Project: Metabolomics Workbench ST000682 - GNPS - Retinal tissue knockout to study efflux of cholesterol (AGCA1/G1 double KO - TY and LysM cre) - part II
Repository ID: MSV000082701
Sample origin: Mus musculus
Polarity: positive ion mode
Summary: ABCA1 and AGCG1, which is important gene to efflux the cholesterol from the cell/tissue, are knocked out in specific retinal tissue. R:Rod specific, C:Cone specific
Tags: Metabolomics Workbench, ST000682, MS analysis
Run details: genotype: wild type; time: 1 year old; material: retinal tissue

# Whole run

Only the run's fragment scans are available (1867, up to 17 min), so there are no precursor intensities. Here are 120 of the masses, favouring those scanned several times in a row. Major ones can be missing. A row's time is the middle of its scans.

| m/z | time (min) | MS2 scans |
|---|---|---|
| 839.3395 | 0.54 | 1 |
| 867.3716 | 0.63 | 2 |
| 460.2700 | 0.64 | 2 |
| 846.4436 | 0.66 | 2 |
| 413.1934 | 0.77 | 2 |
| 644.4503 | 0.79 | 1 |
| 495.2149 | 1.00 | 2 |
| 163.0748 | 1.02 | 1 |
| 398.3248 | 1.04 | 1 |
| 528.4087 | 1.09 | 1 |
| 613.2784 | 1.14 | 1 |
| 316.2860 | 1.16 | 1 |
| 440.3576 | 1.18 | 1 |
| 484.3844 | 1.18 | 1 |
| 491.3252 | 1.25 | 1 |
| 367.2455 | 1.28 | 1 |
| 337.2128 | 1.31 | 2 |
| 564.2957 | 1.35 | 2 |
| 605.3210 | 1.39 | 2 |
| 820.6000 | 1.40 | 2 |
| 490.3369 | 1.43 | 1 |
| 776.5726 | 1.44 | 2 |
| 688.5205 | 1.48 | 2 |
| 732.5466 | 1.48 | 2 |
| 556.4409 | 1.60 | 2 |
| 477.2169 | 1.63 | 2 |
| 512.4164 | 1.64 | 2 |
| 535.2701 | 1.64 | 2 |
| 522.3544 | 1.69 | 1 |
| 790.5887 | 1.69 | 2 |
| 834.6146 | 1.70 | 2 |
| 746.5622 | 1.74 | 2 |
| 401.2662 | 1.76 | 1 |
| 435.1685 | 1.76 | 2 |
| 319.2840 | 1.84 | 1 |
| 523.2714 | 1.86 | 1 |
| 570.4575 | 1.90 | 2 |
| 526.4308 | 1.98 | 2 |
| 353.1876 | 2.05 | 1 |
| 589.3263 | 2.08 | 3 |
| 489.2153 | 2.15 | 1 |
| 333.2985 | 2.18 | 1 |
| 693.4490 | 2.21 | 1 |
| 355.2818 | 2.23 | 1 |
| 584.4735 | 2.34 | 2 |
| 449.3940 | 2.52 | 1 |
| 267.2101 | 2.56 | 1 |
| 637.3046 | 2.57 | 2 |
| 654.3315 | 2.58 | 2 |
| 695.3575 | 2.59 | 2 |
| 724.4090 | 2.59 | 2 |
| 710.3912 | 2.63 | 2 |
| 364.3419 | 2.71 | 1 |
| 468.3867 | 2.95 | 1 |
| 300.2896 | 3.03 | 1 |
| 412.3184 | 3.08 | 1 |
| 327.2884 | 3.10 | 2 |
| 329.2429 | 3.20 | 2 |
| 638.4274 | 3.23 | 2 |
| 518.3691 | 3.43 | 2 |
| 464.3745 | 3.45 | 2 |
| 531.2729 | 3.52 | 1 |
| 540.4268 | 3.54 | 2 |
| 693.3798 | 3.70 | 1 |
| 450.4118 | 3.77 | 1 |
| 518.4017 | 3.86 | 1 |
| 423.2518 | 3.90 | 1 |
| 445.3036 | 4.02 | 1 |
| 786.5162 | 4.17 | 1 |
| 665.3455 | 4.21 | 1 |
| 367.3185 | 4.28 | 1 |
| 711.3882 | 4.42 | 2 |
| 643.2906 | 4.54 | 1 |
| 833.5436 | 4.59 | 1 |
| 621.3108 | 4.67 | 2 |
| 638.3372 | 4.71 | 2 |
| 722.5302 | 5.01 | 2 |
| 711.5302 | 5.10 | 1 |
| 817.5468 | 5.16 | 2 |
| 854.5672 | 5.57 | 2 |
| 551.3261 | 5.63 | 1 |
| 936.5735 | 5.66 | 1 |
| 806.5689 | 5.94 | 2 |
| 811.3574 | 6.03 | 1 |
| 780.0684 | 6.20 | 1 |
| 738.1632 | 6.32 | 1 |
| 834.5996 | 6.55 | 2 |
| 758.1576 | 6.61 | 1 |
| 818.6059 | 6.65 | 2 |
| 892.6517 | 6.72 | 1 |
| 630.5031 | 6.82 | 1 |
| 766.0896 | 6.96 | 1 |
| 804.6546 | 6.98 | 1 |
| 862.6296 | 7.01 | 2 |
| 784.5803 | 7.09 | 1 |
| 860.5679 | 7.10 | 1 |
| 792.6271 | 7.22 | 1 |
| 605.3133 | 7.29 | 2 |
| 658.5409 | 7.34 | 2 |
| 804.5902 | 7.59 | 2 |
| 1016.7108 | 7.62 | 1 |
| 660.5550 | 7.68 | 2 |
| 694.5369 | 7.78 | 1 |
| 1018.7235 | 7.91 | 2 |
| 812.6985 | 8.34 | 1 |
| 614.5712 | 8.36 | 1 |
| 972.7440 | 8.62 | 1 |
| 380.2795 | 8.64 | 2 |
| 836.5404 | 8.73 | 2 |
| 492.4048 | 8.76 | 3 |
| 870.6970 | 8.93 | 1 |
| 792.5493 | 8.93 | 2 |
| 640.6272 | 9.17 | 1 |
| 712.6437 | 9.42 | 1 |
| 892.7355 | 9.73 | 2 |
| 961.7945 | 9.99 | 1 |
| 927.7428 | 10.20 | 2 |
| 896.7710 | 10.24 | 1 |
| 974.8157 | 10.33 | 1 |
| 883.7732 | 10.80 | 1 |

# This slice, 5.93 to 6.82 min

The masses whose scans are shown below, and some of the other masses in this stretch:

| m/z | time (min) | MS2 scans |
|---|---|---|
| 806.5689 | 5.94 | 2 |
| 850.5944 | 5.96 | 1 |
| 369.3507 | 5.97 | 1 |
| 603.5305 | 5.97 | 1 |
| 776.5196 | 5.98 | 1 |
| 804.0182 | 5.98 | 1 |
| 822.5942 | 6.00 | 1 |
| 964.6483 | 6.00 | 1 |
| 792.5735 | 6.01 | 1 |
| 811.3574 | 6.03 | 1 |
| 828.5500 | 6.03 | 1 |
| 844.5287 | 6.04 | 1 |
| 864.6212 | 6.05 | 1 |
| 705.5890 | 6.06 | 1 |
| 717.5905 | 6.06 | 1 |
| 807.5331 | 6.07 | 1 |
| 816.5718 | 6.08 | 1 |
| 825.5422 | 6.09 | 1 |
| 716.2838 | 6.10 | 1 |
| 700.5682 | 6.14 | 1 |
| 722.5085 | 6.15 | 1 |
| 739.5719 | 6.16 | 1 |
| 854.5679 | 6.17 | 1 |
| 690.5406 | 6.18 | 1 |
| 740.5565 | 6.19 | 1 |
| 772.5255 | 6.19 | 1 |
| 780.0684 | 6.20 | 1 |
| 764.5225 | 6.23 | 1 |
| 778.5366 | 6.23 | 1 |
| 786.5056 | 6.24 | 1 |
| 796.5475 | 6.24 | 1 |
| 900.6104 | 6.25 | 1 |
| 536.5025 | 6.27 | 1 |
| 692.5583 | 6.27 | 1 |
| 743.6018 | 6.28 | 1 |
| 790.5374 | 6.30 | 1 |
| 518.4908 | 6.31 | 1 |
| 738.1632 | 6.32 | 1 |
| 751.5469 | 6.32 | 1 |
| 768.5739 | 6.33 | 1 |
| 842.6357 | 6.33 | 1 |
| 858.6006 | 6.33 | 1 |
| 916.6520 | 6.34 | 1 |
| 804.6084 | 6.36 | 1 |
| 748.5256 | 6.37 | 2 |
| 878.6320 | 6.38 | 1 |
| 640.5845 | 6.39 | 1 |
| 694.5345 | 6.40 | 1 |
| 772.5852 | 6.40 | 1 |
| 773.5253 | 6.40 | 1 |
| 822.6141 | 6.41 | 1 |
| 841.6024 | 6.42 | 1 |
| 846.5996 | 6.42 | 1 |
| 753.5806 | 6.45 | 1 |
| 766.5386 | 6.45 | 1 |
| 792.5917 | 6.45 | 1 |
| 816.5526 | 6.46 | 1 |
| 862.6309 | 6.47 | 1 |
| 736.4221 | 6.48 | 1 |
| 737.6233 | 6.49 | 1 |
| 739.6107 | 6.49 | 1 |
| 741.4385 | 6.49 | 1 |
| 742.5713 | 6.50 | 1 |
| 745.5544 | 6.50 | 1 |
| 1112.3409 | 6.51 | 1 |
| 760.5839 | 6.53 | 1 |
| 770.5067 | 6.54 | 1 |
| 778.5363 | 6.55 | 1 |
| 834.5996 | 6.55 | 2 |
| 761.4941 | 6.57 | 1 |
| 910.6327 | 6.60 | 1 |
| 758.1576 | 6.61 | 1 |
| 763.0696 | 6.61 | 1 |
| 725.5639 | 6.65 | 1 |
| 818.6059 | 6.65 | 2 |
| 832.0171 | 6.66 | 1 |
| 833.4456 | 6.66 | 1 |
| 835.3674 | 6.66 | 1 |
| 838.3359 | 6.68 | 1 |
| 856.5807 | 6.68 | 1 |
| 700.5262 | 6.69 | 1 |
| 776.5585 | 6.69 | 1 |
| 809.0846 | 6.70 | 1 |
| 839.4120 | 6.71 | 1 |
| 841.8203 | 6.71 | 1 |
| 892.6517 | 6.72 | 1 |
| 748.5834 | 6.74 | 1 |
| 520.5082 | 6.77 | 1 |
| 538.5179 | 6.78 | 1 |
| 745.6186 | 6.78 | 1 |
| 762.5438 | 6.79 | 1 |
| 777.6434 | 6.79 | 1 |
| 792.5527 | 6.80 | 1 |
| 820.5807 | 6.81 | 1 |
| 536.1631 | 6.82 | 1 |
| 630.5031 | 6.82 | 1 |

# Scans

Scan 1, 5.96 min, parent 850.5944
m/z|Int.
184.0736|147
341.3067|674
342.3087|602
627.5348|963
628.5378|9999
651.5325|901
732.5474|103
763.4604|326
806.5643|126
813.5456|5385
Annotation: Ion formula probably C48H85NO9P+. Confidence 0.72.
Assigned peaks: 341.3067 C21H41O3+ | 627.5348 C41H71O4+

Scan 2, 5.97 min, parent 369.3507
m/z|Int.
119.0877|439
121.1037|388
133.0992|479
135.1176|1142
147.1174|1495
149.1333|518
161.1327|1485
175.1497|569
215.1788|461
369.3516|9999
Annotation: Ion formula C27H45+; adduct and structure open. Confidence 1.00. Class: Steroids and steroid derivatives.
Assigned peaks: 135.1176 C10H15+ | 147.1174 C11H15+ | 149.1333 C11H17+ | 161.1327 C12H17+ | 215.1788 C16H23+ | 369.3516 C27H45+ precursor

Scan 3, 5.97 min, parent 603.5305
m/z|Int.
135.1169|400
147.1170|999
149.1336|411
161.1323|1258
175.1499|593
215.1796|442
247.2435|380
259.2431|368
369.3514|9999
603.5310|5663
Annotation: Reads as siloxane background ion. A better scan would help confirm this. Confidence 0.93.

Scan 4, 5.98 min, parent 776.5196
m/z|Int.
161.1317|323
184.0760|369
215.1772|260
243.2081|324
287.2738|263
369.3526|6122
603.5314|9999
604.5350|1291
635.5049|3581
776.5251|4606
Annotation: Level 3: PE 39:7 | C44H74NO8P | [M+H]+.
Assigned peaks: 369.3526 C27H45+ | 635.5049 C42H67O4+ | 776.5251 C44H75NO8P+ precursor

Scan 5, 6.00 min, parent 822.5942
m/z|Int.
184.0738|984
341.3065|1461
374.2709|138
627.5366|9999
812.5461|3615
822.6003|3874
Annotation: Ion formula probably C47H85NO8P+. A better scan would help confirm this. Confidence 0.75.
Assigned peaks: 184.0738 C5H15NO4P+ | 341.3065 C21H41O3+ | 627.5366 C41H71O4+ | 822.6003 C47H85NO8P+ precursor

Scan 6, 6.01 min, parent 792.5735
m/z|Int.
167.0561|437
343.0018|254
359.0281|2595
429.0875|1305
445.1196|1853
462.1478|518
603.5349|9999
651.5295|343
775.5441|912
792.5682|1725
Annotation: Ion formula probably C42H83NO10P+. Confidence 0.74.
Assigned peaks: 167.0561 C5H11O6+ | 603.5349 C39H71O4+ | 792.5682 C42H83NO10P+ precursor

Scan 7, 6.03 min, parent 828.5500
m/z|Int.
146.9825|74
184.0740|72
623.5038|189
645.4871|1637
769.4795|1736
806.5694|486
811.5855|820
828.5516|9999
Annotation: C46H80NNaO8P+; most likely C46H80NO8P as [M+Na]+. No structure assigned. Confidence 0.89.
Assigned peaks: 146.9825 C2H5NaO4P+ | 769.4795 C43H71NaO8P+ (loss of C3H9N) | 828.5516 C46H80NNaO8P+ precursor

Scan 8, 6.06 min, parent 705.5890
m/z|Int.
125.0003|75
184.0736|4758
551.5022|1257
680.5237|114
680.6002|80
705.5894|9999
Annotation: SM 34:0;O2, C39H81N2O6P, [M+H]+; sphingomyelin by its class-specific fragments. Only the total of carbons and double bonds is known.
Assigned peaks: 184.0736 C5H15NO4P+ | 705.5894 C39H82N2O6P+ precursor

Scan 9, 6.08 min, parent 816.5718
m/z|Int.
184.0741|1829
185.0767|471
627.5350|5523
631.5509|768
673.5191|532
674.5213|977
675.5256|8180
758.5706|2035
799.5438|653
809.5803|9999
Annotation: Ion formula probably C44H83NO10P+.

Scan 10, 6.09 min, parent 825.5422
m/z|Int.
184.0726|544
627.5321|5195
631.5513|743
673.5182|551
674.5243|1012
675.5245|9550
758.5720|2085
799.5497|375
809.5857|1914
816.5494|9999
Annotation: Ion formula probably C47H79NaO8P+. This ion alone may not settle the call. Confidence 0.56.

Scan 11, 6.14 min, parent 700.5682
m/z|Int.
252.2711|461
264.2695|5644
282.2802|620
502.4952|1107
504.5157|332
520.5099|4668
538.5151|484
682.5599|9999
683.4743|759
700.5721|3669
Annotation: Fragments are those of a hexosylceramide. Mass fits HexCer 18:1;O2/16:0, C40H77NO8, as [M+H]+.
Assigned peaks: 264.2695 C18H34N+ | 282.2802 C18H36NO+ | 520.5099 C34H66NO2+ | 682.5599 C40H76NO7+ (loss of H2O) | 700.5721 C40H78NO8+ precursor

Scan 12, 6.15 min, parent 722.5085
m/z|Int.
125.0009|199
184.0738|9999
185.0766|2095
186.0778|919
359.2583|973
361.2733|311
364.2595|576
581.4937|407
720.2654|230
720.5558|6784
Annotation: Ion formula C41H73NO7P+; adduct and structure open. Confidence 0.99. Class: Glycerophospholipids.
Assigned peaks: 184.0738 C5H15NO4P+ | 359.2583 C23H35O3+ | 364.2595 C18H39NO4P+ | 581.4937 C39H65O3+

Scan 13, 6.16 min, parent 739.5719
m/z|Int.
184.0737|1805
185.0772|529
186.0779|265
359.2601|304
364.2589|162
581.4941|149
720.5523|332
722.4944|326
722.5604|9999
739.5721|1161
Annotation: Ion formula probably C40H81N2NaO6P+. Much of the strong signal is not assigned to this ion.

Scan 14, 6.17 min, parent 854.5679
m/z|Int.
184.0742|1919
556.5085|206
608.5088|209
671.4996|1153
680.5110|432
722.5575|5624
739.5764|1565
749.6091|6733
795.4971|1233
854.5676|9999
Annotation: C50H81NO8P+; most likely C50H82NO9P as [M+H-H2O]+. No structure assigned. Confidence 0.72.
Assigned peaks: 184.0742 C5H15NO4P+ | 739.5764 C47H80O4P+ | 749.6091 C49H81O5+ | 795.4971 C47H72O8P+ (loss of C3H9N) | 854.5676 C50H81NO8P+ precursor

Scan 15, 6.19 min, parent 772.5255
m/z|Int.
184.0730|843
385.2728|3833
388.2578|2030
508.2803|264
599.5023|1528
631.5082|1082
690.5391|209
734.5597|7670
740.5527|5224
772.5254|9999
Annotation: Ion formula probably C45H75NO7P+.

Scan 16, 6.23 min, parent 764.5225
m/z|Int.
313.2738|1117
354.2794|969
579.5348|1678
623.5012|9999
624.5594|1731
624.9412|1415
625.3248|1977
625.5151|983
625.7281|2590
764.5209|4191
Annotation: Lipid: PE 38:6 (C43H74NO8P, [M+H]+).
Assigned peaks: 313.2738 C19H37O3+ | 354.2794 C24H36NO+ | 579.5348 C37H71O4+ | 764.5209 C43H75NO8P+ precursor

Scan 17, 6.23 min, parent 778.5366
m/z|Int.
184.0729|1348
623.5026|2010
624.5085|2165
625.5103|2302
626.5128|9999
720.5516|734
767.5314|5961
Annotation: C44H77NO8P+; most likely C44H76NO8P as [M+H]+. No structure assigned.

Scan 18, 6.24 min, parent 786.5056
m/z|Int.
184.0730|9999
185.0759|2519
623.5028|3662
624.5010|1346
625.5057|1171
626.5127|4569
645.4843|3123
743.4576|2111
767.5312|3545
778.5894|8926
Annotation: Elutes with scan 16, and the two masses fit one molecule, C43H74NO8P, as [M+H]+ there and [M+Na]+ here. The ion is then C43H74NNaO8P+.

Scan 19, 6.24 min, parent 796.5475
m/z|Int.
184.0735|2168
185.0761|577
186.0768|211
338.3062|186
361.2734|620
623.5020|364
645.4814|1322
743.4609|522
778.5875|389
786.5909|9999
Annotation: Ion formula probably C44H79NO9P+. Much of the strong signal is not assigned to this ion.

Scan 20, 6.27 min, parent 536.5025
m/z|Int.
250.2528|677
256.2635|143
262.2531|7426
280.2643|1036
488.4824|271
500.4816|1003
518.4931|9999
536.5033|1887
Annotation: Ion formula C34H66NO3+; adduct and structure open. Confidence 1.00. Class: Sphingolipids.
Assigned peaks: 250.2528 C17H32N+ | 262.2531 C18H32N+ | 280.2643 C18H34NO+ | 500.4816 C34H62NO+ (loss of 2 H2O) | 518.4931 C34H64NO2+ (loss of H2O) | 536.5033 C34H66NO3+ precursor

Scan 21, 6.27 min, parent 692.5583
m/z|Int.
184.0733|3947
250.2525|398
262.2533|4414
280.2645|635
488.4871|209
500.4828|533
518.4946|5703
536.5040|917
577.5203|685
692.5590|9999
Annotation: Reads as inorganic or metal-containing ion. A better scan would help confirm this. Confidence 0.55.

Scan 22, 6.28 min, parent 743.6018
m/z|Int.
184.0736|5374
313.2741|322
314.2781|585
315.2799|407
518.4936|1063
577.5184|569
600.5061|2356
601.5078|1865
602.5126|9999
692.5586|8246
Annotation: Lipid: SM 37:2;O2 (C42H83N2O6P, [M+H]+).
Assigned peaks: 184.0736 C5H15NO4P+ | 518.4936 C34H64NO2+ | 692.5586 C41H77N2O4P+•

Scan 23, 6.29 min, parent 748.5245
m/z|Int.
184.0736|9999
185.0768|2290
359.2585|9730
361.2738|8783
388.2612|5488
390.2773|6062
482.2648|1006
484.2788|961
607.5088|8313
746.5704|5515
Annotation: Ion formula C43H75NO7P+; adduct and structure open. Confidence 1.00. Class: Glycerophospholipids.
Assigned peaks: 184.0736 C5H15NO4P+ | 359.2585 C23H35O3+ | 361.2738 C23H37O3+ | 388.2612 C20H39NO4P+ | 482.2648 C25H41NO6P+ | 607.5088 C41H67O3+

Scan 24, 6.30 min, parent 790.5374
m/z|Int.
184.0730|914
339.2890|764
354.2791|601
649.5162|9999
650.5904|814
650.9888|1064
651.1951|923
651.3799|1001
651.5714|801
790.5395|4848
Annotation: Ion formula probably C45H77NO8P+.

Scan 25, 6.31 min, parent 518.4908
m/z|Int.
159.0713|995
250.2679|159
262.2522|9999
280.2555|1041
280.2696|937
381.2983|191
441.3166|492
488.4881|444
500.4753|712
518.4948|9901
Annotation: C34H64NO2+; most likely C34H65NO3 as [M+H-H2O]+. No structure assigned. A better scan would help confirm this. Confidence 0.81.
Assigned peaks: 262.2522 C18H32N+ | 518.4948 C34H64NO2+ precursor

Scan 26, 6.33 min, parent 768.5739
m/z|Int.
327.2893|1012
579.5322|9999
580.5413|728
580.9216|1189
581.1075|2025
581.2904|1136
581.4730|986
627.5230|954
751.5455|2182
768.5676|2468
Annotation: [M+NH4]+ of PG 34:0, C40H79O10P (rule-based lipid annotation). Sum composition; the individual chains are not resolved.
Assigned peaks: 327.2893 C20H39O3+ | 579.5322 C37H71O4+ | 627.5230 C37H71O7+ | 751.5455 C40H80O10P+ (loss of NH3) | 768.5676 C40H83NO10P+ precursor

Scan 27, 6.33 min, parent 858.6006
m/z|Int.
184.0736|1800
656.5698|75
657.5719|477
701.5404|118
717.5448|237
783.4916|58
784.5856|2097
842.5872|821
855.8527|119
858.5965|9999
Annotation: Level 3: PC 42:8 | C50H84NO8P | [M+H]+. Sum composition; the individual chains are not resolved.
Assigned peaks: 184.0736 C5H15NO4P+ | 842.5872 C50H83O8P+• | 858.5965 C50H85NO8P+ precursor

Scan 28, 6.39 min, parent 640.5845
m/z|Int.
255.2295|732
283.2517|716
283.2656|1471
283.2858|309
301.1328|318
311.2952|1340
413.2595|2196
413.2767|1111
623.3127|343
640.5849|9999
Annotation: Ion formula probably C39H78NO5+.

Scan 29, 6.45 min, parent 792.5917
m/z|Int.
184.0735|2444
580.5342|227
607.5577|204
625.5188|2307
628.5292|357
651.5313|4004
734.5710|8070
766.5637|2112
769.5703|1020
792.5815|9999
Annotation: Ion formula probably C46H83NO7P+.

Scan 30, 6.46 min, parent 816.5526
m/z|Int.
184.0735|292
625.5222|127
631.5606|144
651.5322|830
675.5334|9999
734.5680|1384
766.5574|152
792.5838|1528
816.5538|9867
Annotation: phosphatidylethanolamine; PE 42:8; C47H78NO8P; [M+H]+.

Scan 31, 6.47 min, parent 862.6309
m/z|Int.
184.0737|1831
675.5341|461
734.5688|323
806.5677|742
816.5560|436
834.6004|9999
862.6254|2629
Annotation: Ion formula probably C50H89NO8P+. Confidence 0.54.
Assigned peaks: 184.0737 C5H15NO4P+ | 675.5341 C38H76O7P+ | 806.5677 C46H81NO8P+ (loss of C4H8) | 834.6004 C48H85NO8P+ (loss of C2H4) | 862.6254 C50H89NO8P+ precursor

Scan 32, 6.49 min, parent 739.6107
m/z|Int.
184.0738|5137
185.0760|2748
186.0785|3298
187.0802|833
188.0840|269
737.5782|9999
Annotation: Ion formula probably C43H84N2O5P+.

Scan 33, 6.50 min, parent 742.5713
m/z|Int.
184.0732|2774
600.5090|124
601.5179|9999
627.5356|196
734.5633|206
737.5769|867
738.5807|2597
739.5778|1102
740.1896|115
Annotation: Ion formula probably C42H81NO7P+. Confidence 0.66.
Assigned peaks: 184.0732 C5H15NO4P+ | 601.5179 C39H69O4+

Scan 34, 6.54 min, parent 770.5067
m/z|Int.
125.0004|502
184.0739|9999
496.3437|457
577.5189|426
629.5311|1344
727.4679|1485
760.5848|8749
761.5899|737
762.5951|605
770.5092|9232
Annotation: Ion formula probably C45H73NO7P+. A better scan would help confirm this. Confidence 0.70.
Assigned peaks: 125.0004 C2H6O4P+ | 184.0739 C5H15NO4P+ | 496.3437 C31H46NO4+ | 577.5189 C37H69O4+ | 629.5311 C44H69O2+ | 727.4679 C43H68O7P+ (loss of C2H5N) | 770.5092 C45H73NO7P+ precursor

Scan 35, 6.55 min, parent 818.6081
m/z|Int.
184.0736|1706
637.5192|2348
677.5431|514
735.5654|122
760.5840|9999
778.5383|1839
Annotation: Ion formula probably C48H85NO7P+. A better scan would help confirm this.

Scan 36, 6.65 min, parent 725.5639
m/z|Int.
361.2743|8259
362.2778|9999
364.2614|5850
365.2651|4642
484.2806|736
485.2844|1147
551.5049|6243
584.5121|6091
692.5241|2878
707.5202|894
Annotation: Ranked ion formulas (unconfirmed): C41H77N2O8+ 0.08.

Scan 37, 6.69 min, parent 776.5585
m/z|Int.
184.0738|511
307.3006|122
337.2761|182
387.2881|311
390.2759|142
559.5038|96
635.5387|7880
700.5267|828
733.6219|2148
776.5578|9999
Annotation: Ion formula C45H79NO7P+; adduct and structure open.

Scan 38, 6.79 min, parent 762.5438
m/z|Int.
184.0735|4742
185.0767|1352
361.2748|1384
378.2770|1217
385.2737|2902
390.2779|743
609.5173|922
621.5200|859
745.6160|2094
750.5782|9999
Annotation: Ion formula probably C44H77NO7P+.

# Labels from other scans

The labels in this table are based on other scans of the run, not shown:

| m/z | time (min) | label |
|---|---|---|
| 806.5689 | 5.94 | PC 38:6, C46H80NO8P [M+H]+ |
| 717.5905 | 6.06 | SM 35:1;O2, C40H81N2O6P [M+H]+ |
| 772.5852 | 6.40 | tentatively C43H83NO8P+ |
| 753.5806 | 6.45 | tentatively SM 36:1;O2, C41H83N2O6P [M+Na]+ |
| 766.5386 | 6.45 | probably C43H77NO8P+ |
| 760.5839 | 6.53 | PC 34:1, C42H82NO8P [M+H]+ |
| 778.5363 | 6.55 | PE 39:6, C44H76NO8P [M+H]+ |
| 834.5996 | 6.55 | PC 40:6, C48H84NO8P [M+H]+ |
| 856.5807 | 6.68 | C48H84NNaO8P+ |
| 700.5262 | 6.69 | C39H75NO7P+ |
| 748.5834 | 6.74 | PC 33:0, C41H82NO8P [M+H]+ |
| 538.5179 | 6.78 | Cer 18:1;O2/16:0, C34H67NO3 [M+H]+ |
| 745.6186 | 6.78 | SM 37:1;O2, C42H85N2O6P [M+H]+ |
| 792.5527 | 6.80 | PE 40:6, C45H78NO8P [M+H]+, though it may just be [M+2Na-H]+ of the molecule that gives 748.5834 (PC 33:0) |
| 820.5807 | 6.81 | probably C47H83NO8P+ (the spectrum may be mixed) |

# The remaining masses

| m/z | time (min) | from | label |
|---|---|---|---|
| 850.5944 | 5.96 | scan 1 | tentatively C48H85NO9P+ |
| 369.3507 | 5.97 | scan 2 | C27H45+ |
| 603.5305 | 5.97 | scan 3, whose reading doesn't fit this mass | no label |
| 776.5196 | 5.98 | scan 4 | PE 39:7, C44H74NO8P [M+H]+ |
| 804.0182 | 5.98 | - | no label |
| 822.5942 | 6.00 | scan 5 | tentatively C47H85NO8P+ |
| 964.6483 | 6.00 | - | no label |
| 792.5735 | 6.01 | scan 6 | tentatively C42H83NO10P+ |
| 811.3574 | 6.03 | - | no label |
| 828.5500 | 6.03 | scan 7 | probably C46H80NO8P [M+Na]+ |
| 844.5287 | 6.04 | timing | probably [M+K]+ of the molecule that gives 828.5500 (C46H80NO8P) |
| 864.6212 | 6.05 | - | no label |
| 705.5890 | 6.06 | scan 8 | SM 34:0;O2, C39H81N2O6P [M+H]+ |
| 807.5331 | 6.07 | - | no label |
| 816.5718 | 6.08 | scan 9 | tentatively C44H83NO10P+ |
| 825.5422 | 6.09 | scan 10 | tentatively C47H79NaO8P+ |
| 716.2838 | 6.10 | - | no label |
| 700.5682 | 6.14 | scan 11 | HexCer 18:1;O2/16:0, C40H77NO8 [M+H]+ |
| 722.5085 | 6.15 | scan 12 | C41H73NO7P+ |
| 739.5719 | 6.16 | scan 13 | tentatively C40H81N2NaO6P+ (the spectrum may be mixed) |
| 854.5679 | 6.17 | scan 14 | probably C50H82NO9P [M+H-H2O]+ |
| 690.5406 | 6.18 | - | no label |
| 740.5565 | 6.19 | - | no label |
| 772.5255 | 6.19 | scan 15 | tentatively C45H75NO7P+ |
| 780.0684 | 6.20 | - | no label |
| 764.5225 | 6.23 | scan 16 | PE 38:6, C43H74NO8P [M+H]+ |
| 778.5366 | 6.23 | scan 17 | probably C44H76NO8P [M+H]+ |
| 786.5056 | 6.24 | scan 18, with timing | probably [M+Na]+ of the molecule that gives 764.5225 (PE 38:6) |
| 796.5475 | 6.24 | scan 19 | tentatively C44H79NO9P+ (the spectrum may be mixed) |
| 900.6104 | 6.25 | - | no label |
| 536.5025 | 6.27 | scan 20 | C34H66NO3+ |
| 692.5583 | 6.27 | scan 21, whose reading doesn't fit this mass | no label |
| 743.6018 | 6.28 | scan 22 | SM 37:2;O2, C42H83N2O6P [M+H]+ |
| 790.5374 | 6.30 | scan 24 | tentatively C45H77NO8P+ |
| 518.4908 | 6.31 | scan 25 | probably C34H65NO3 [M+H-H2O]+ |
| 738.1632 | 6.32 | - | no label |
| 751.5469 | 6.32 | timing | probably [M+H]+ of the molecule that gives 768.5739 (PG 34:0 or its isomer BMP) |
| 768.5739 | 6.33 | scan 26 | PG 34:0 or its isomer BMP, C40H79O10P [M+NH4]+ |
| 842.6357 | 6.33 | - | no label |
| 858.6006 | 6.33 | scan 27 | PC 42:8, C50H84NO8P [M+H]+ |
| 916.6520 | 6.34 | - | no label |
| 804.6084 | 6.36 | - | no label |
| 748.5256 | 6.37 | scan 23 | C43H75NO7P+ |
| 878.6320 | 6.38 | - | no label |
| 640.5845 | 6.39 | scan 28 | tentatively C39H78NO5+ |
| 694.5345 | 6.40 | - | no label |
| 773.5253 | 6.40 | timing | probably [M+Na]+ of the molecule that gives 768.5739 (PG 34:0 or its isomer BMP) |
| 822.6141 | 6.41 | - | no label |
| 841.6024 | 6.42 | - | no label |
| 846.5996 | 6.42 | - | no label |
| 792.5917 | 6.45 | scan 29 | tentatively C46H83NO7P+ |
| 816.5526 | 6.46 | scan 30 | PE 42:8, C47H78NO8P [M+H]+ |
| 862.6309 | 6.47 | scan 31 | tentatively C50H89NO8P+ |
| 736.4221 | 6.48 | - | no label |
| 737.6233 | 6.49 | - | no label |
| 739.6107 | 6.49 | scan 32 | tentatively C43H84N2O5P+ |
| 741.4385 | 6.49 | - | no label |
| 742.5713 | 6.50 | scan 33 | tentatively C42H81NO7P+ |
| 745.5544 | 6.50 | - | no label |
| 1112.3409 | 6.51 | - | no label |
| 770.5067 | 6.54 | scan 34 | tentatively C45H73NO7P+ |
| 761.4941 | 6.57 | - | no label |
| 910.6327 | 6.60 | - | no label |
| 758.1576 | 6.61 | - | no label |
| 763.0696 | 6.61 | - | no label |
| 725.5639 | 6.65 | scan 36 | no label |
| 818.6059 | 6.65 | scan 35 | tentatively C48H85NO7P+ |
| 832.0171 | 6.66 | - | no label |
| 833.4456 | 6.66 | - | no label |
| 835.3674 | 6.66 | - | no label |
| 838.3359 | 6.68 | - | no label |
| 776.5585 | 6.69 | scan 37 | probably C45H79NO7P+ |
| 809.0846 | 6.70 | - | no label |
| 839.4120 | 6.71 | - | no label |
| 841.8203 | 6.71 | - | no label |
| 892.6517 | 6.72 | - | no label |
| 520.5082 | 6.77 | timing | probably [M+H-H2O]+ of the molecule that gives 538.5179 (Cer 18:1;O2/16:0) |
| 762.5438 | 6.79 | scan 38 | tentatively C44H77NO7P+ |
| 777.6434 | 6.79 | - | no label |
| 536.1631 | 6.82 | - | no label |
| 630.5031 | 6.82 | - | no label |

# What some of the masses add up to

- At 6.03 min, 2 masses probably come from one molecule, C46H80NO8P: 828.5500 [M+Na]+ and 844.5287 [M+K]+.
- At 6.23 min, 2 masses probably come from one molecule, PE 38:6 (C43H74NO8P): 764.5225 [M+H]+ and 786.5056 [M+Na]+.
- At 6.33 min, 3 masses probably come from one molecule, PG 34:0 or its isomer BMP (C40H79O10P): 768.5739 [M+NH4]+, 751.5469 [M+H]+ and 773.5253 [M+Na]+.
- At 6.78 min, 2 masses probably come from one molecule, Cer 18:1;O2/16:0 (C34H67NO3): 538.5179 [M+H]+ and 520.5082 [M+H-H2O]+.